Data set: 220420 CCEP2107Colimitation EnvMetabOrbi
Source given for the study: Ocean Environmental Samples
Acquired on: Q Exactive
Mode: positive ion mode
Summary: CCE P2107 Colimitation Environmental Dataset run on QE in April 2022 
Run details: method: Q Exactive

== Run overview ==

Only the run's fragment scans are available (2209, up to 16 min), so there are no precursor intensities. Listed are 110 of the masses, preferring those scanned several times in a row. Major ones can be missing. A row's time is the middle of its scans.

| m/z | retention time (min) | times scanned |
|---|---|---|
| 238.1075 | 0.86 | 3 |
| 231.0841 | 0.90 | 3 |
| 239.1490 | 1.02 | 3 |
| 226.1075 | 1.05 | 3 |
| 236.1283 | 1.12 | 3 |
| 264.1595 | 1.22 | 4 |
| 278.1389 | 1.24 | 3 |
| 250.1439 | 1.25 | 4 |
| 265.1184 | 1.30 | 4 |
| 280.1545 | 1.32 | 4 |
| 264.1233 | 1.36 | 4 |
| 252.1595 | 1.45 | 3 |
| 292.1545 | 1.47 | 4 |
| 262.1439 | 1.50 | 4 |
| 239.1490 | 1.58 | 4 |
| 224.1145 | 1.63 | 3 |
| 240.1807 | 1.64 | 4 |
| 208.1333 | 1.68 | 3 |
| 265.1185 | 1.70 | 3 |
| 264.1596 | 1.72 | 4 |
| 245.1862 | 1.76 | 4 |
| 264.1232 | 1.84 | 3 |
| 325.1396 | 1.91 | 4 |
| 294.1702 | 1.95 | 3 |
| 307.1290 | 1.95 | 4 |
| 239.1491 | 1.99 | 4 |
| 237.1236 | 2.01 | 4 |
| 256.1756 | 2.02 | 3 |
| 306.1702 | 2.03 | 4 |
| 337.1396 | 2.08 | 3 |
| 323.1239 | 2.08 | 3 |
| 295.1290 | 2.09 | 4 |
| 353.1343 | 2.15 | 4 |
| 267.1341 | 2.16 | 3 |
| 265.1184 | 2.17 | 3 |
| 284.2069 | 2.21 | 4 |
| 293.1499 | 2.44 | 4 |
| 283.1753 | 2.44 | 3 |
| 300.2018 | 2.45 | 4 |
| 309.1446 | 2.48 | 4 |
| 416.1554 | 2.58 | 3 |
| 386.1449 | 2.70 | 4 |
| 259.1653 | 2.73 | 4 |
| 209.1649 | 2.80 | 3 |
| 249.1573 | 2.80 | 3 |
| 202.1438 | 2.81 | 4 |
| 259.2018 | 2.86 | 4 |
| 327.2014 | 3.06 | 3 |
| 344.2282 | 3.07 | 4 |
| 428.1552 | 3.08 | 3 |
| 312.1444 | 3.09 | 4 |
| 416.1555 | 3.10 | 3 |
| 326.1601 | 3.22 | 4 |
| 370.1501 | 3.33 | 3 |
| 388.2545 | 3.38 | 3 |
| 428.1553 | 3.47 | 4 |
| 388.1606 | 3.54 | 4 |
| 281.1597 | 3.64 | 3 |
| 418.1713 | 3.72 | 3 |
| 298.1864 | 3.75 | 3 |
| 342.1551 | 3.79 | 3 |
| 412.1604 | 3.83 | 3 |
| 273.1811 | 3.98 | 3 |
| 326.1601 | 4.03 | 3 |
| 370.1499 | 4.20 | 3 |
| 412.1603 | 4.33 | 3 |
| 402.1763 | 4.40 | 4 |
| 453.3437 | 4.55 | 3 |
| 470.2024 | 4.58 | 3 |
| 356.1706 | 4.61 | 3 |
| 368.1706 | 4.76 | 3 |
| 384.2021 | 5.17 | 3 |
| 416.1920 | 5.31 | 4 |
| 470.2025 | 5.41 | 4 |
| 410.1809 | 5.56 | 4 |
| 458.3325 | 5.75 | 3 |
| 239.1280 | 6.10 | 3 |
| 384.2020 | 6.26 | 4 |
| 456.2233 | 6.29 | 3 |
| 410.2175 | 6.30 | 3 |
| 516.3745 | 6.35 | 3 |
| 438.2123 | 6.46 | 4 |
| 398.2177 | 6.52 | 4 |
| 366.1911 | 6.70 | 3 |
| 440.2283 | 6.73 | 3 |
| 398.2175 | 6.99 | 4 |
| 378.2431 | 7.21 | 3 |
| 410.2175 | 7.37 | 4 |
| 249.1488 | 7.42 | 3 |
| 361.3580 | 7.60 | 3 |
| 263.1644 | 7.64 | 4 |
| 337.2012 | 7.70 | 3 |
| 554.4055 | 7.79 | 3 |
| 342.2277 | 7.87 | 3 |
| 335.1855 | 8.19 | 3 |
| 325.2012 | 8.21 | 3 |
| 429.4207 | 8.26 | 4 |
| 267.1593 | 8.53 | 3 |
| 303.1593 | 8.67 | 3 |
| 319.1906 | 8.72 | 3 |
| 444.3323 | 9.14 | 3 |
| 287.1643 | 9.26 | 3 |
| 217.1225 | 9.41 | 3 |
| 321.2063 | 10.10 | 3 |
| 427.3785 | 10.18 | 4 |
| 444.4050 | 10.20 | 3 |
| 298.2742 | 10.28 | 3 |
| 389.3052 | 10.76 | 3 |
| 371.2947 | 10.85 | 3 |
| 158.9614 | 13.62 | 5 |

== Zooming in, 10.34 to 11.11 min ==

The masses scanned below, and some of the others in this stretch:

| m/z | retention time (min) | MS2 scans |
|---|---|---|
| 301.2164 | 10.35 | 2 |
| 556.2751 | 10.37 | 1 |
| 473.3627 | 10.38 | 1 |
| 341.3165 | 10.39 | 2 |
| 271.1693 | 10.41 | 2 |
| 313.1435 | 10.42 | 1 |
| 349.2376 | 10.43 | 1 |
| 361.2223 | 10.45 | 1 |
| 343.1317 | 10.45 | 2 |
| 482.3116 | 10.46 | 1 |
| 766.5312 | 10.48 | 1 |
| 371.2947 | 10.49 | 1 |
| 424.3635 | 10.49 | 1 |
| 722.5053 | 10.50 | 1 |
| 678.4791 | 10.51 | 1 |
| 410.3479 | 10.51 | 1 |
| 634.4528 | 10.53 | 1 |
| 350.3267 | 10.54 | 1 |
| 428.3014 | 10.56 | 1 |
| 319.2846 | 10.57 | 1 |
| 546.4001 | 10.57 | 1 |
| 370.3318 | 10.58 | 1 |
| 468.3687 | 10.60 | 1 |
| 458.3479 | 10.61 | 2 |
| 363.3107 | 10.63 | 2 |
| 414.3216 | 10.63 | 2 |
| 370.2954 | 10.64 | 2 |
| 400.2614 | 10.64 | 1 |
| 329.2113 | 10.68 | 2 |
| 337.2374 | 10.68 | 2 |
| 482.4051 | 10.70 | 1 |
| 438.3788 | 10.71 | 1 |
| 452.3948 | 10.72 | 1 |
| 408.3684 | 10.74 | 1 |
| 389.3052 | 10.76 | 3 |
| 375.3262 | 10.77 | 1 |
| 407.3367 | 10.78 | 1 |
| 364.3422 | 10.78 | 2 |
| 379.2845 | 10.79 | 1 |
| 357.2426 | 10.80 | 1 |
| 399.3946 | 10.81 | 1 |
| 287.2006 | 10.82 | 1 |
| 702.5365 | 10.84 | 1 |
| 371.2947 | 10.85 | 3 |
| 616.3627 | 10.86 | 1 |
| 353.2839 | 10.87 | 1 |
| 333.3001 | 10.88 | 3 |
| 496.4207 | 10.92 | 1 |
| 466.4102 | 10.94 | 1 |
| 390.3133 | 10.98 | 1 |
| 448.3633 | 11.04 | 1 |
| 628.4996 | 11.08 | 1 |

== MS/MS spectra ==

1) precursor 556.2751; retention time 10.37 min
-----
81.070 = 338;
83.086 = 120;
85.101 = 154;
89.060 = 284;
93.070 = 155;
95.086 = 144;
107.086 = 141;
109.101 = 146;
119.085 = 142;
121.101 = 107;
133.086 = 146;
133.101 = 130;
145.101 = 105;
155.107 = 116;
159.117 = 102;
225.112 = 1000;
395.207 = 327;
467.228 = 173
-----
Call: Ion C27H42NO11+, likely [M+NH4]+ of C27H38O11; structure open. (p = 0.96).
Fragment ions: 467.228 C24H35O9+; 395.207 C21H31O7+; 225.112 C12H17O4+; 159.117 C12H15+; 155.107 C9H15O2+; 133.101 C10H13+; 133.086 C6H13O3+; 121.101 C9H13+; 119.085 C9H11+; 109.101 C8H13+; 107.086 C8H11+; 95.086 C7H11+; 93.070 C7H9+; 89.060 C4H9O2+; 85.101 C6H13+; 83.086 C6H11+; 81.070 C6H9+
Chance of each structure for C27H38O11 [M+NH4]+: C=CC(=O)OCC(CC)(COCCC(=O)OCC(CC)(COC(=O)C=C)COC(=O)C=C)COC(=O)C=C 0.16; other 0.84

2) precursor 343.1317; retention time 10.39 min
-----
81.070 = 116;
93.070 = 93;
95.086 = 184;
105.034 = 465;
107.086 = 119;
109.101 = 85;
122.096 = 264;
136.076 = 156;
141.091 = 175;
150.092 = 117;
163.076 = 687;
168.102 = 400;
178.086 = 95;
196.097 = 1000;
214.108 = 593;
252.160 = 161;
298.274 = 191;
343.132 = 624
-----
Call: Small ions: 168.102 C9H14NO2+, 150.092 C9H12NO+, 141.091 C8H13O2+, 136.076 C8H10NO+, 122.096 C8H12N+, 109.101 C8H13+, 107.086 C8H11+, 95.086 C7H11+, 93.070 C7H9+, 81.070 C6H9+. Possible markers: 136.076 (tyrosine immonium). Tentative formulas, best first: C15H23N2O5S+, score 0.09.

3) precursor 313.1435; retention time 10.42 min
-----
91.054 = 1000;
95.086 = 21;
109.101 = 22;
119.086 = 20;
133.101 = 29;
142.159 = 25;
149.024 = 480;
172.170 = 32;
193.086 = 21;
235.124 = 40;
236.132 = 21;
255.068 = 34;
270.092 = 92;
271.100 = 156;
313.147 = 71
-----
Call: Benzyl butyl phthalate, CCCCOC(=O)c1ccccc1C(=O)OCc1ccccc1 or a close isomer (C19H20O4, [M+H]+). (p = 0.90).
Fragment ions: 313.147 C19H21O4+ (precursor); 149.024 C8H5O3+; 91.054 C7H7+

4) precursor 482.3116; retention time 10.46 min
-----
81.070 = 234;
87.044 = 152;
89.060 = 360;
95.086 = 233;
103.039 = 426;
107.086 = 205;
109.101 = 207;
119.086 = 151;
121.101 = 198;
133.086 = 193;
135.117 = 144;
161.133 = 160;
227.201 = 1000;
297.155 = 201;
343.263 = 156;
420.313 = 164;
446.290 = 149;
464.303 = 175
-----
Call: Ion formula probably C26H44NO7+. (p = 0.72).
Fragment ions: 464.303 C26H42NO6+; 446.290 C26H40NO5+; 420.313 C25H42NO4+; 343.263 C23H35O2+; 227.201 C14H27O2+; 161.133 C12H17+; 135.117 C10H15+; 121.101 C9H13+; 119.086 C9H11+; 109.101 C8H13+; 107.086 C8H11+; 103.039 C4H7O3+; 95.086 C7H11+; 87.044 C4H7O2+; 81.070 C6H9+

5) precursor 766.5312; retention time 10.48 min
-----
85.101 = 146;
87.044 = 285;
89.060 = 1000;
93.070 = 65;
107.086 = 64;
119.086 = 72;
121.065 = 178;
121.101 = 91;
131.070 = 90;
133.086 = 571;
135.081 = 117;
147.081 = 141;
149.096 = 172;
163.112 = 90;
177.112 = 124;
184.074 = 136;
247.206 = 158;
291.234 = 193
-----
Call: [M+NH4]+ of C39H72O13; a weak lead is CCCCCCCCCc1ccc(OCCOCCOCCOCCOCCOCCOCCOCCOCCOCCOCCOCCO)cc1 or something close to it. (p = 0.52).
Fragment ions: 247.206 C17H27O+; 177.112 C8H17O4+; 163.112 C11H15O+; 149.096 C10H13O+; 147.081 C10H11O+; 135.081 C9H11O+; 133.086 C6H13O3+; 131.070 C6H11O3+; 121.101 C9H13+; 121.065 C8H9O+; 119.086 C9H11+; 107.086 C8H11+; 93.070 C7H9+; 89.060 C4H9O2+; 87.044 C4H7O2+; 85.101 C6H13+
Chance of each structure for C39H72O13 [M+NH4]+: CCCCCCCCCc1ccc(OCCOCCOCCOCCOCCOCCOCCOCCOCCOCCOCCOCCO)cc1 0.33; CCCCCCC(C)(C)c1ccc(OCCOCCOCCOCCOCCOCCOCCOCCOCCOCCOCCOCCO)cc1 0.04; other 0.63

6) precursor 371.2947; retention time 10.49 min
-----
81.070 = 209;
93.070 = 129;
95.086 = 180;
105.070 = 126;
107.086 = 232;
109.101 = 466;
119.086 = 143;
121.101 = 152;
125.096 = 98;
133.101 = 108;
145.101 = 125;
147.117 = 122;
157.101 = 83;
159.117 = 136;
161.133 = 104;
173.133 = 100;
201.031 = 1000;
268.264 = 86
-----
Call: Ion C25H39O2+, likely [M+H]+ of C25H38O2; structure open. (p = 0.85).
Fragment ions: 173.133 C13H17+; 161.133 C12H17+; 159.117 C12H15+; 157.101 C12H13+; 147.117 C11H15+; 133.101 C10H13+; 125.096 C8H13O+; 121.101 C9H13+; 119.086 C9H11+; 109.101 C8H13+; 107.086 C8H11+; 105.070 C8H9+; 95.086 C7H11+; 93.070 C7H9+; 81.070 C6H9+

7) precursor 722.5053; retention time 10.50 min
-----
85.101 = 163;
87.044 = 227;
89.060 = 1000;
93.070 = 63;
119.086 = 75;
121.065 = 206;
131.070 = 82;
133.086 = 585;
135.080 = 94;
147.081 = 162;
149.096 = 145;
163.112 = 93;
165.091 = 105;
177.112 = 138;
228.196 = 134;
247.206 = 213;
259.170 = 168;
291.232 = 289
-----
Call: [M+NH4]+ of C37H68O12; a weak lead is CCCCCCCCCc1ccc(OCCOCCOCCOCCOCCOCCOCCOCCOCCOCCOCCO)cc1 or something close to it. (p = 0.52).
Fragment ions: 291.232 C19H31O2+; 259.170 C17H23O2+; 247.206 C17H27O+; 228.196 C13H26NO2+; 177.112 C8H17O4+; 165.091 C10H13O2+; 163.112 C11H15O+; 149.096 C10H13O+; 147.081 C10H11O+; 135.080 C9H11O+; 133.086 C6H13O3+; 131.070 C6H11O3+; 121.065 C8H9O+; 119.086 C9H11+; 93.070 C7H9+; 89.060 C4H9O2+; 87.044 C4H7O2+; 85.101 C6H13+
Chance of each structure for C37H68O12 [M+NH4]+: CCCCCCCCCc1ccc(OCCOCCOCCOCCOCCOCCOCCOCCOCCOCCOCCO)cc1 0.34; CCCCCCC(C)(C)c1ccc(OCCOCCOCCOCCOCCOCCOCCOCCOCCOCCOCCO)cc1 0.09; CCC(C)CCC(CC)c1ccc(OCCOCCOCCOCCOCCOCCOCCOCCOCCOCCOCCO)cc1 0.04; other 0.53

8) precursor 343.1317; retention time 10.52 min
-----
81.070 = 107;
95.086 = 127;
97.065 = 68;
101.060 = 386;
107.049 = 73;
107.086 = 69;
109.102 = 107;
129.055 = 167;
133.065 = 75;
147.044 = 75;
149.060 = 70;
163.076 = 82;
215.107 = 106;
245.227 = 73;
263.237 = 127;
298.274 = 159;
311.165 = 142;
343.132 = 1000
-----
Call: Small ions: 129.055 C6H9O3+, 109.102 C8H13+, 107.086 C8H11+, 107.049 C7H7O+, 101.060 C5H9O2+, 97.065 C6H9O+, 95.086 C7H11+, 81.070 C6H9+.

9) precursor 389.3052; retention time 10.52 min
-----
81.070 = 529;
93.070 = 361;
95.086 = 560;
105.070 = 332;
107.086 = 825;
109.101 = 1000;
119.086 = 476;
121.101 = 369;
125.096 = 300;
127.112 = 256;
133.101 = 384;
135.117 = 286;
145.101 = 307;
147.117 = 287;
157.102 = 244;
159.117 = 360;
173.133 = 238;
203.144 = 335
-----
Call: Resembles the [M+H]+ spectrum of FA 20:5 ethyl ester (m/z 331.2632); the precursor differs by +C3H6O. 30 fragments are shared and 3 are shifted. Formula C25H40O3, [M+H]+. The formula is firmer than the structure.
Fragment ions: 203.144 C14H19O+; 173.133 C13H17+; 159.117 C12H15+; 157.102 C12H13+; 147.117 C11H15+; 135.117 C10H15+; 133.101 C10H13+; 127.112 C8H15O+; 125.096 C8H13O+; 121.101 C9H13+; 119.086 C9H11+; 109.101 C8H13+; 107.086 C8H11+; 105.070 C8H9+; 95.086 C7H11+; 93.070 C7H9+; 81.070 C6H9+

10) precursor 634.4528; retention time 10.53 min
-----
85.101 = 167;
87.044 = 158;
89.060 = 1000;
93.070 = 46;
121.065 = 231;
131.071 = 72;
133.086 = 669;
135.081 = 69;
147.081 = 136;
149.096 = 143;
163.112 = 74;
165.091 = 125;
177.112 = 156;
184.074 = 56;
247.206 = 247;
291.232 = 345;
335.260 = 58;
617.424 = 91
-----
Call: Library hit: Nonoxynol-9; C33H60O10; [M+NH4]+; CCCCCCCCCc1ccc(OCCOCCOCCOCCOCCOCCOCCOCCOCCO)cc1.
Fragment ions: 291.232 C19H31O2+ (piece *CCOCCOc1ccc(CCCCCCCCC)cc1); 247.206 C17H27O+ (piece *CCOc1ccc(CCCCCCCCC)cc1); 177.112 C8H17O4+ (piece *CCOCCOCCOCCO); 165.091 C10H13O2+; 163.112 C11H15O+; 149.096 C10H13O+; 147.081 C10H11O+; 135.081 C9H11O+; 133.086 C6H13O3+ (piece *CCOCCOCCO); 131.071 C6H11O3+; 121.065 C8H9O+; 93.070 C7H9+; 89.060 C4H9O2+ (piece *CCOCCO); 87.044 C4H7O2+; 85.101 C6H13+ (piece *CCCCCC)

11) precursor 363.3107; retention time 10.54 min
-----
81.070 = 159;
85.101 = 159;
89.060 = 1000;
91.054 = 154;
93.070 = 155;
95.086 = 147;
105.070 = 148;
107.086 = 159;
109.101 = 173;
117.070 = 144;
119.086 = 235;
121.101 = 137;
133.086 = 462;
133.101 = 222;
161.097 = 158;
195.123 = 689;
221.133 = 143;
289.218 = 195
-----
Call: Likely 3,6,9,12-Tetraoxatetracosan-1-ol, CCCCCCCCCCCCOCCOCCOCCOCCO or a close isomer (C20H42O5, [M+H]+). (p = 0.76).
Fragment ions: 195.123 C8H19O5+; 133.101 C10H13+; 121.101 C9H13+; 119.086 C9H11+; 117.070 C9H9+; 109.101 C8H13+; 107.086 C8H11+; 105.070 C8H9+; 95.086 C7H11+; 93.070 C7H9+; 91.054 C7H7+; 85.101 C6H13+; 81.070 C6H9+
Chance of each structure for C20H42O5 [M+H]+: 3,6,9,12-Tetraoxatetracosan-1-ol, CCCCCCCCCCCCOCCOCCOCCOCCO 0.22; other 0.78

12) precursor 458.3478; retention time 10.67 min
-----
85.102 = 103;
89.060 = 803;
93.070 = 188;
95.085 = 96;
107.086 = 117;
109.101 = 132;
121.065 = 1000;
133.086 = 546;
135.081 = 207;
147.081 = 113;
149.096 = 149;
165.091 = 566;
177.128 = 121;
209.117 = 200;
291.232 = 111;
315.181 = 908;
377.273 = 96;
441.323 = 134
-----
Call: Ion C25H48NO6+, likely [M+NH4]+ of C25H44O6; structure open. (p = 0.96).
Fragment ions: 315.181 C16H27O6+; 209.117 C12H17O3+; 177.128 C12H17O+; 165.091 C10H13O2+; 149.096 C10H13O+; 147.081 C10H11O+; 135.081 C9H11O+; 121.065 C8H9O+; 109.101 C8H13+; 107.086 C8H11+; 95.085 C7H11+; 93.070 C7H9+; 85.102 C6H13+
Chance of each structure for C25H44O6 [M+NH4]+: CCCCCCC(C)(C)c1ccc(OCCOCCOCCOCCOCCO)cc1 0.28; CCCCCCCCCc1ccc(OCCOCCOCCOCCOCCO)cc1 0.14; other 0.58

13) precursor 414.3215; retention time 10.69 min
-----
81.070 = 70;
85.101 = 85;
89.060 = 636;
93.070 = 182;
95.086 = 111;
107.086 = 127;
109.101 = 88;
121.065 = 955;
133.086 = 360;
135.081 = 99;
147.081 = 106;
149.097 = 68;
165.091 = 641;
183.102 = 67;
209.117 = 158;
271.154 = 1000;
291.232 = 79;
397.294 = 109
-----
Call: Ion C23H44NO5+, likely [M+NH4]+ of C23H40O5; structure open. (p = 0.97).
Fragment ions: 271.154 C14H23O5+; 209.117 C12H17O3+; 183.102 C10H15O3+; 165.091 C10H13O2+; 149.097 C10H13O+; 147.081 C10H11O+; 135.081 C9H11O+; 121.065 C8H9O+; 109.101 C8H13+; 107.086 C8H11+; 95.086 C7H11+; 93.070 C7H9+; 85.101 C6H13+; 81.070 C6H9+

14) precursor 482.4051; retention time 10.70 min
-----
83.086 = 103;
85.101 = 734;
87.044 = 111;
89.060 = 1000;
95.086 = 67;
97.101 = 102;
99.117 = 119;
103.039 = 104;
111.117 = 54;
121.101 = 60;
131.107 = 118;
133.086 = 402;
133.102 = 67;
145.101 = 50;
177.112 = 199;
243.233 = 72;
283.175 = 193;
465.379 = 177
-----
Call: Ion C25H56NO7+, likely [M+NH4]+ of C25H52O7; structure open. (p = 0.92).
Fragment ions: 465.379 C25H53O7+; 283.175 C12H27O7+; 243.233 C15H31O2+; 133.102 C10H13+; 131.107 C7H15O2+; 121.101 C9H13+; 111.117 C8H15+; 103.039 C4H7O3+; 99.117 C7H15+; 97.101 C7H13+; 95.086 C7H11+; 87.044 C4H7O2+; 85.101 C6H13+; 83.086 C6H11+

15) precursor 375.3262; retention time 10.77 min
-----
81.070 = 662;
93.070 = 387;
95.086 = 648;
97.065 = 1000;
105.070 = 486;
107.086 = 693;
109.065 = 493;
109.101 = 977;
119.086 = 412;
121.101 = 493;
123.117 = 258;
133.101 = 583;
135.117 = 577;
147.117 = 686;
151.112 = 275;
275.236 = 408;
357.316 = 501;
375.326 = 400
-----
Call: The ion is C25H43O2+. (p = 0.99).
Fragment ions: 375.326 C25H43O2+ (precursor); 357.316 C25H41O+; 151.112 C10H15O+; 147.117 C11H15+; 135.117 C10H15+; 133.101 C10H13+; 123.117 C9H15+; 121.101 C9H13+; 119.086 C9H11+; 109.101 C8H13+; 109.065 C7H9O+; 107.086 C8H11+; 105.070 C8H9+; 97.065 C6H9O+; 95.086 C7H11+; 93.070 C7H9+; 81.070 C6H9+

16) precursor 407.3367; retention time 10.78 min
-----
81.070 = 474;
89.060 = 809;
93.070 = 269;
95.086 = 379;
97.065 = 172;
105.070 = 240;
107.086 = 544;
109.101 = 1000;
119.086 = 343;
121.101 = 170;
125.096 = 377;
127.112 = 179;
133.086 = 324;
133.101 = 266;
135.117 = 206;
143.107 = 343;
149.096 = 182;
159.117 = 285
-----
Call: The ion is C22H47O6+. Possibly formed in the source. (p = 0.91).
Fragment ions: 159.117 C12H15+; 149.096 C10H13O+; 143.107 C8H15O2+; 135.117 C10H15+; 133.101 C10H13+; 127.112 C8H15O+; 125.096 C8H13O+; 121.101 C9H13+; 119.086 C9H11+; 109.101 C8H13+; 107.086 C8H11+; 105.070 C8H9+; 97.065 C6H9O+; 95.086 C7H11+; 93.070 C7H9+; 81.070 C6H9+

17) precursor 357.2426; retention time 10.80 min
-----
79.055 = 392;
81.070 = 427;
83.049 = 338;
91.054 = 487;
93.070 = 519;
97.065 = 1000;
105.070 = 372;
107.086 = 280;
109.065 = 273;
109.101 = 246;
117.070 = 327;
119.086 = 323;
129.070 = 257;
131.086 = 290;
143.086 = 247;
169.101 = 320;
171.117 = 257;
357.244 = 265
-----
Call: Level 3: related to the [M+H]+ ion of 4-Androsten-11beta-ol-3,17-dione, CC12CC(O)C3C(CCC4=CC(=O)CCC43C)C1CCC2=O, with +C4H6 (+54.0470 Da). (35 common, 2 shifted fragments) So [M+H]+ of C23H32O3. The formula is firmer than the structure.
Fragment ions: 357.244 C23H33O3+ (precursor); 171.117 C13H15+; 169.101 C13H13+; 143.086 C11H11+; 131.086 C10H11+; 129.070 C10H9+; 119.086 C9H11+; 117.070 C9H9+; 109.101 C8H13+; 109.065 C7H9O+; 107.086 C8H11+; 105.070 C8H9+; 97.065 C6H9O+; 93.070 C7H9+; 91.054 C7H7+; 83.049 C5H7O+; 81.070 C6H9+; 79.055 C6H7+

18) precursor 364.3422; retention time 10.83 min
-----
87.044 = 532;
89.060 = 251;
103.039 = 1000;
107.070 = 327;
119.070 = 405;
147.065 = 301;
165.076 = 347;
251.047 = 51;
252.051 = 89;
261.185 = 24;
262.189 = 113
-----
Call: Ion C20H46NO4+, likely [M+NH4]+ of C20H42O4; structure open. This scan alone may not settle the call. (p = 0.70).
Fragment ions: 119.070 C5H11O3+; 107.070 C4H11O3+; 103.039 C4H7O3+; 87.044 C4H7O2+

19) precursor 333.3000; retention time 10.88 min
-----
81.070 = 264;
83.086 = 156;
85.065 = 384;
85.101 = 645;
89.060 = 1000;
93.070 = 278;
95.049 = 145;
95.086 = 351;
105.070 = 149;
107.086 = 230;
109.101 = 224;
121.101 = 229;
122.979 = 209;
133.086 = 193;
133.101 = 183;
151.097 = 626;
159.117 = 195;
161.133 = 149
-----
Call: [M+H]+ of C19H40O4; a weak lead is 2-[2-(2-tridecoxyethoxy)ethoxy]ethanol, CCCCCCCCCCCCCOCCOCCOCCO or something close to it. (p = 0.50).
Fragment ions: 161.133 C12H17+; 151.097 C6H15O4+; 133.101 C10H13+; 121.101 C9H13+; 109.101 C8H13+; 107.086 C8H11+; 105.070 C8H9+; 95.086 C7H11+; 95.049 C6H7O+; 93.070 C7H9+; 85.101 C6H13+; 85.065 C5H9O+; 83.086 C6H11+; 81.070 C6H9+
Chance of each structure for C19H40O4 [M+H]+: 2-[2-(2-tridecoxyethoxy)ethoxy]ethanol, CCCCCCCCCCCCCOCCOCCOCCO 0.17; other 0.83

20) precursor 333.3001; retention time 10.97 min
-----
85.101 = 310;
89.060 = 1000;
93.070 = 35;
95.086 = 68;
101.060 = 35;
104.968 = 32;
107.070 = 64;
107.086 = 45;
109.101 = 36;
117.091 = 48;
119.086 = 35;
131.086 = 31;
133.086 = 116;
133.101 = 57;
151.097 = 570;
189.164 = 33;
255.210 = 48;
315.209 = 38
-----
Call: [M+H]+ of C19H40O4; a weak lead is 2-[2-(2-tridecoxyethoxy)ethoxy]ethanol, CCCCCCCCCCCCCOCCOCCOCCO or something close to it. (p = 0.59).
Fragment ions: 151.097 C6H15O4+; 133.101 C10H13+; 117.091 C6H13O2+; 107.086 C8H11+; 107.070 C4H11O3+; 95.086 C7H11+; 85.101 C6H13+

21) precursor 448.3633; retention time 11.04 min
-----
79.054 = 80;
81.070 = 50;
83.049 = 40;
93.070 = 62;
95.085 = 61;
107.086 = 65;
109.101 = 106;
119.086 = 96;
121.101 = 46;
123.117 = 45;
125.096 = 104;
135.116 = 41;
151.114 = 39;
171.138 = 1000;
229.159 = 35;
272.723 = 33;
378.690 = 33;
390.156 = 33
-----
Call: Ion formula probably C24H50NO6+. Another ion of the same compound would help confirm this. (p = 0.79).
Fragment ions: 171.138 C10H19O2+; 125.096 C8H13O+; 123.117 C9H15+; 121.101 C9H13+; 119.086 C9H11+; 109.101 C8H13+; 107.086 C8H11+; 95.085 C7H11+; 93.070 C7H9+; 81.070 C6H9+; 79.054 C6H7+

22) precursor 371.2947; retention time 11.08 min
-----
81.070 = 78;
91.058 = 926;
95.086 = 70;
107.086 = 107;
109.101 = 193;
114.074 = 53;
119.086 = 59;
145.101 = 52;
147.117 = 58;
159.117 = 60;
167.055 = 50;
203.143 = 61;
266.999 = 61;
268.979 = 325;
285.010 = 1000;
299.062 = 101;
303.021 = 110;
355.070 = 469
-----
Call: Ion C25H39O2+, likely [M+H]+ of C25H38O2; structure open. Some main peaks are unassigned, so the spectrum may be mixed.

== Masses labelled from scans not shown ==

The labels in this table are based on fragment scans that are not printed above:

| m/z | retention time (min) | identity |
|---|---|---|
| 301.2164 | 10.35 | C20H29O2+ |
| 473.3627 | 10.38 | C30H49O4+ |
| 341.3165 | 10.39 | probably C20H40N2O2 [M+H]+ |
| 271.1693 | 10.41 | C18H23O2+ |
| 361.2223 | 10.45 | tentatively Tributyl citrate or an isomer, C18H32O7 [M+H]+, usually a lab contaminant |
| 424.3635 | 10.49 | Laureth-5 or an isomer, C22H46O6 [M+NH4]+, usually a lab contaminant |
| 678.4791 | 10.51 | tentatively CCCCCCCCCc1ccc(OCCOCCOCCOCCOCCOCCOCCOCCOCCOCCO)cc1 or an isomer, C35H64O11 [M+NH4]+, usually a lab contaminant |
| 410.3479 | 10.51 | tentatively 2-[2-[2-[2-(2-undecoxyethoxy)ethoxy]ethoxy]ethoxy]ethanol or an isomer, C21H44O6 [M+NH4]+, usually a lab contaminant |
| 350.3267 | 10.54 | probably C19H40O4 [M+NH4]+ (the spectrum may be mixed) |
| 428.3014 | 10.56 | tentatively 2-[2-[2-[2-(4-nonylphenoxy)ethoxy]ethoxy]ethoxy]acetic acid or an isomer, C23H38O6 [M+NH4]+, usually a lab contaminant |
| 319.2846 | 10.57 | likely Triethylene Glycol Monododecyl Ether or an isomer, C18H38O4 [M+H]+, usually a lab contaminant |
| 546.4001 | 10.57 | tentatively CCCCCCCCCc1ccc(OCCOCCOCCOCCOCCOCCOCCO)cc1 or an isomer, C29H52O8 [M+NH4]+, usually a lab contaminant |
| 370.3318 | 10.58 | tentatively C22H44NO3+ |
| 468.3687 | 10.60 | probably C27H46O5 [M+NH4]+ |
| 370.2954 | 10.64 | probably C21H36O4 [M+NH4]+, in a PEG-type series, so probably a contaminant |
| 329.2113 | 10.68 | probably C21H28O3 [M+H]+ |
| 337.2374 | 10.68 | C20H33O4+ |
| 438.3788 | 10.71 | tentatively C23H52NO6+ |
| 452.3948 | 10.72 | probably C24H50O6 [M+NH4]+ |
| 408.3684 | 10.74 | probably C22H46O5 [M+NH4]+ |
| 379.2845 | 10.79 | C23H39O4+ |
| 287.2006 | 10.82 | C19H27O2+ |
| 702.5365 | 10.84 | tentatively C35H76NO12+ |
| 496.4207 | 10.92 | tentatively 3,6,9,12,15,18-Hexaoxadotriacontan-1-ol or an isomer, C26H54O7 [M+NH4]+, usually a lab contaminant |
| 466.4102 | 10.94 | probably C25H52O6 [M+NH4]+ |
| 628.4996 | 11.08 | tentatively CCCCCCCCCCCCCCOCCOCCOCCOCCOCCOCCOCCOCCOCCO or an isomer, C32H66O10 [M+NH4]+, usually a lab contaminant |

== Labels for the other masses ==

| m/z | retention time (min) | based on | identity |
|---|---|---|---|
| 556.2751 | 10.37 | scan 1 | probably C27H38O11 [M+NH4]+ |
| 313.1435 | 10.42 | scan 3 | Benzyl butyl phthalate or an isomer, C19H20O4 [M+H]+, usually a lab contaminant |
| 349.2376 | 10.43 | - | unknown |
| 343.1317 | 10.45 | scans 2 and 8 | unknown |
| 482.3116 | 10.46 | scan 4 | tentatively C26H44NO7+ |
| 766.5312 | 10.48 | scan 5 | tentatively CCCCCCCCCc1ccc(OCCOCCOCCOCCOCCOCCOCCOCCOCCOCCOCCOCCO)cc1 or an isomer, C39H72O13 [M+NH4]+, usually a lab contaminant |
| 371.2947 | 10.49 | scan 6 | probably C25H38O2 [M+H]+ |
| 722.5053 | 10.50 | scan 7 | tentatively CCCCCCCCCc1ccc(OCCOCCOCCOCCOCCOCCOCCOCCOCCOCCOCCO)cc1 or an isomer, C37H68O12 [M+NH4]+, usually a lab contaminant |
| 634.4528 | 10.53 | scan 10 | putatively Nonoxynol-9, C33H60O10 [M+NH4]+, usually a lab contaminant |
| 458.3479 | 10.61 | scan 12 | probably C25H44O6 [M+NH4]+, in a PEG-type series, so probably a contaminant |
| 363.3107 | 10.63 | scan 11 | likely 3,6,9,12-Tetraoxatetracosan-1-ol or an isomer, C20H42O5 [M+H]+, usually a lab contaminant |
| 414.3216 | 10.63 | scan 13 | probably C23H40O5 [M+NH4]+, in a PEG-type series, so probably a contaminant |
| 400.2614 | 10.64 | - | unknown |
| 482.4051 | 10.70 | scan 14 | probably C25H52O7 [M+NH4]+ |
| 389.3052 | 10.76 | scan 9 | probably C25H40O3 [M+H]+ |
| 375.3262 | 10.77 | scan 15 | C25H43O2+ |
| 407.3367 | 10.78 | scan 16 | C22H47O6+ |
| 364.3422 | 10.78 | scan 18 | probably C20H42O4 [M+NH4]+ |
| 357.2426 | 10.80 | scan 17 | probably C23H32O3 [M+H]+ |
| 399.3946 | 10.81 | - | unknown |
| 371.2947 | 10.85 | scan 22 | probably C25H38O2 [M+H]+ (the spectrum may be mixed) |
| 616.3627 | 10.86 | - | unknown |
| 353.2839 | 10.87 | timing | probably [M+H-H2O]+ of the molecule that gives 371.2947 (C25H38O2) |
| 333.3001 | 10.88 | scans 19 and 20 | tentatively 2-[2-(2-tridecoxyethoxy)ethoxy]ethanol or an isomer, C19H40O4 [M+H]+, usually a lab contaminant |
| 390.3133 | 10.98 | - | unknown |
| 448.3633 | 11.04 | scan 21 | tentatively C24H50NO6+ |

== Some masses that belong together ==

- At 10.85 min, 2 masses probably come from one molecule, C25H38O2: 371.2947 [M+H]+ and 353.2839 [M+H-H2O]+.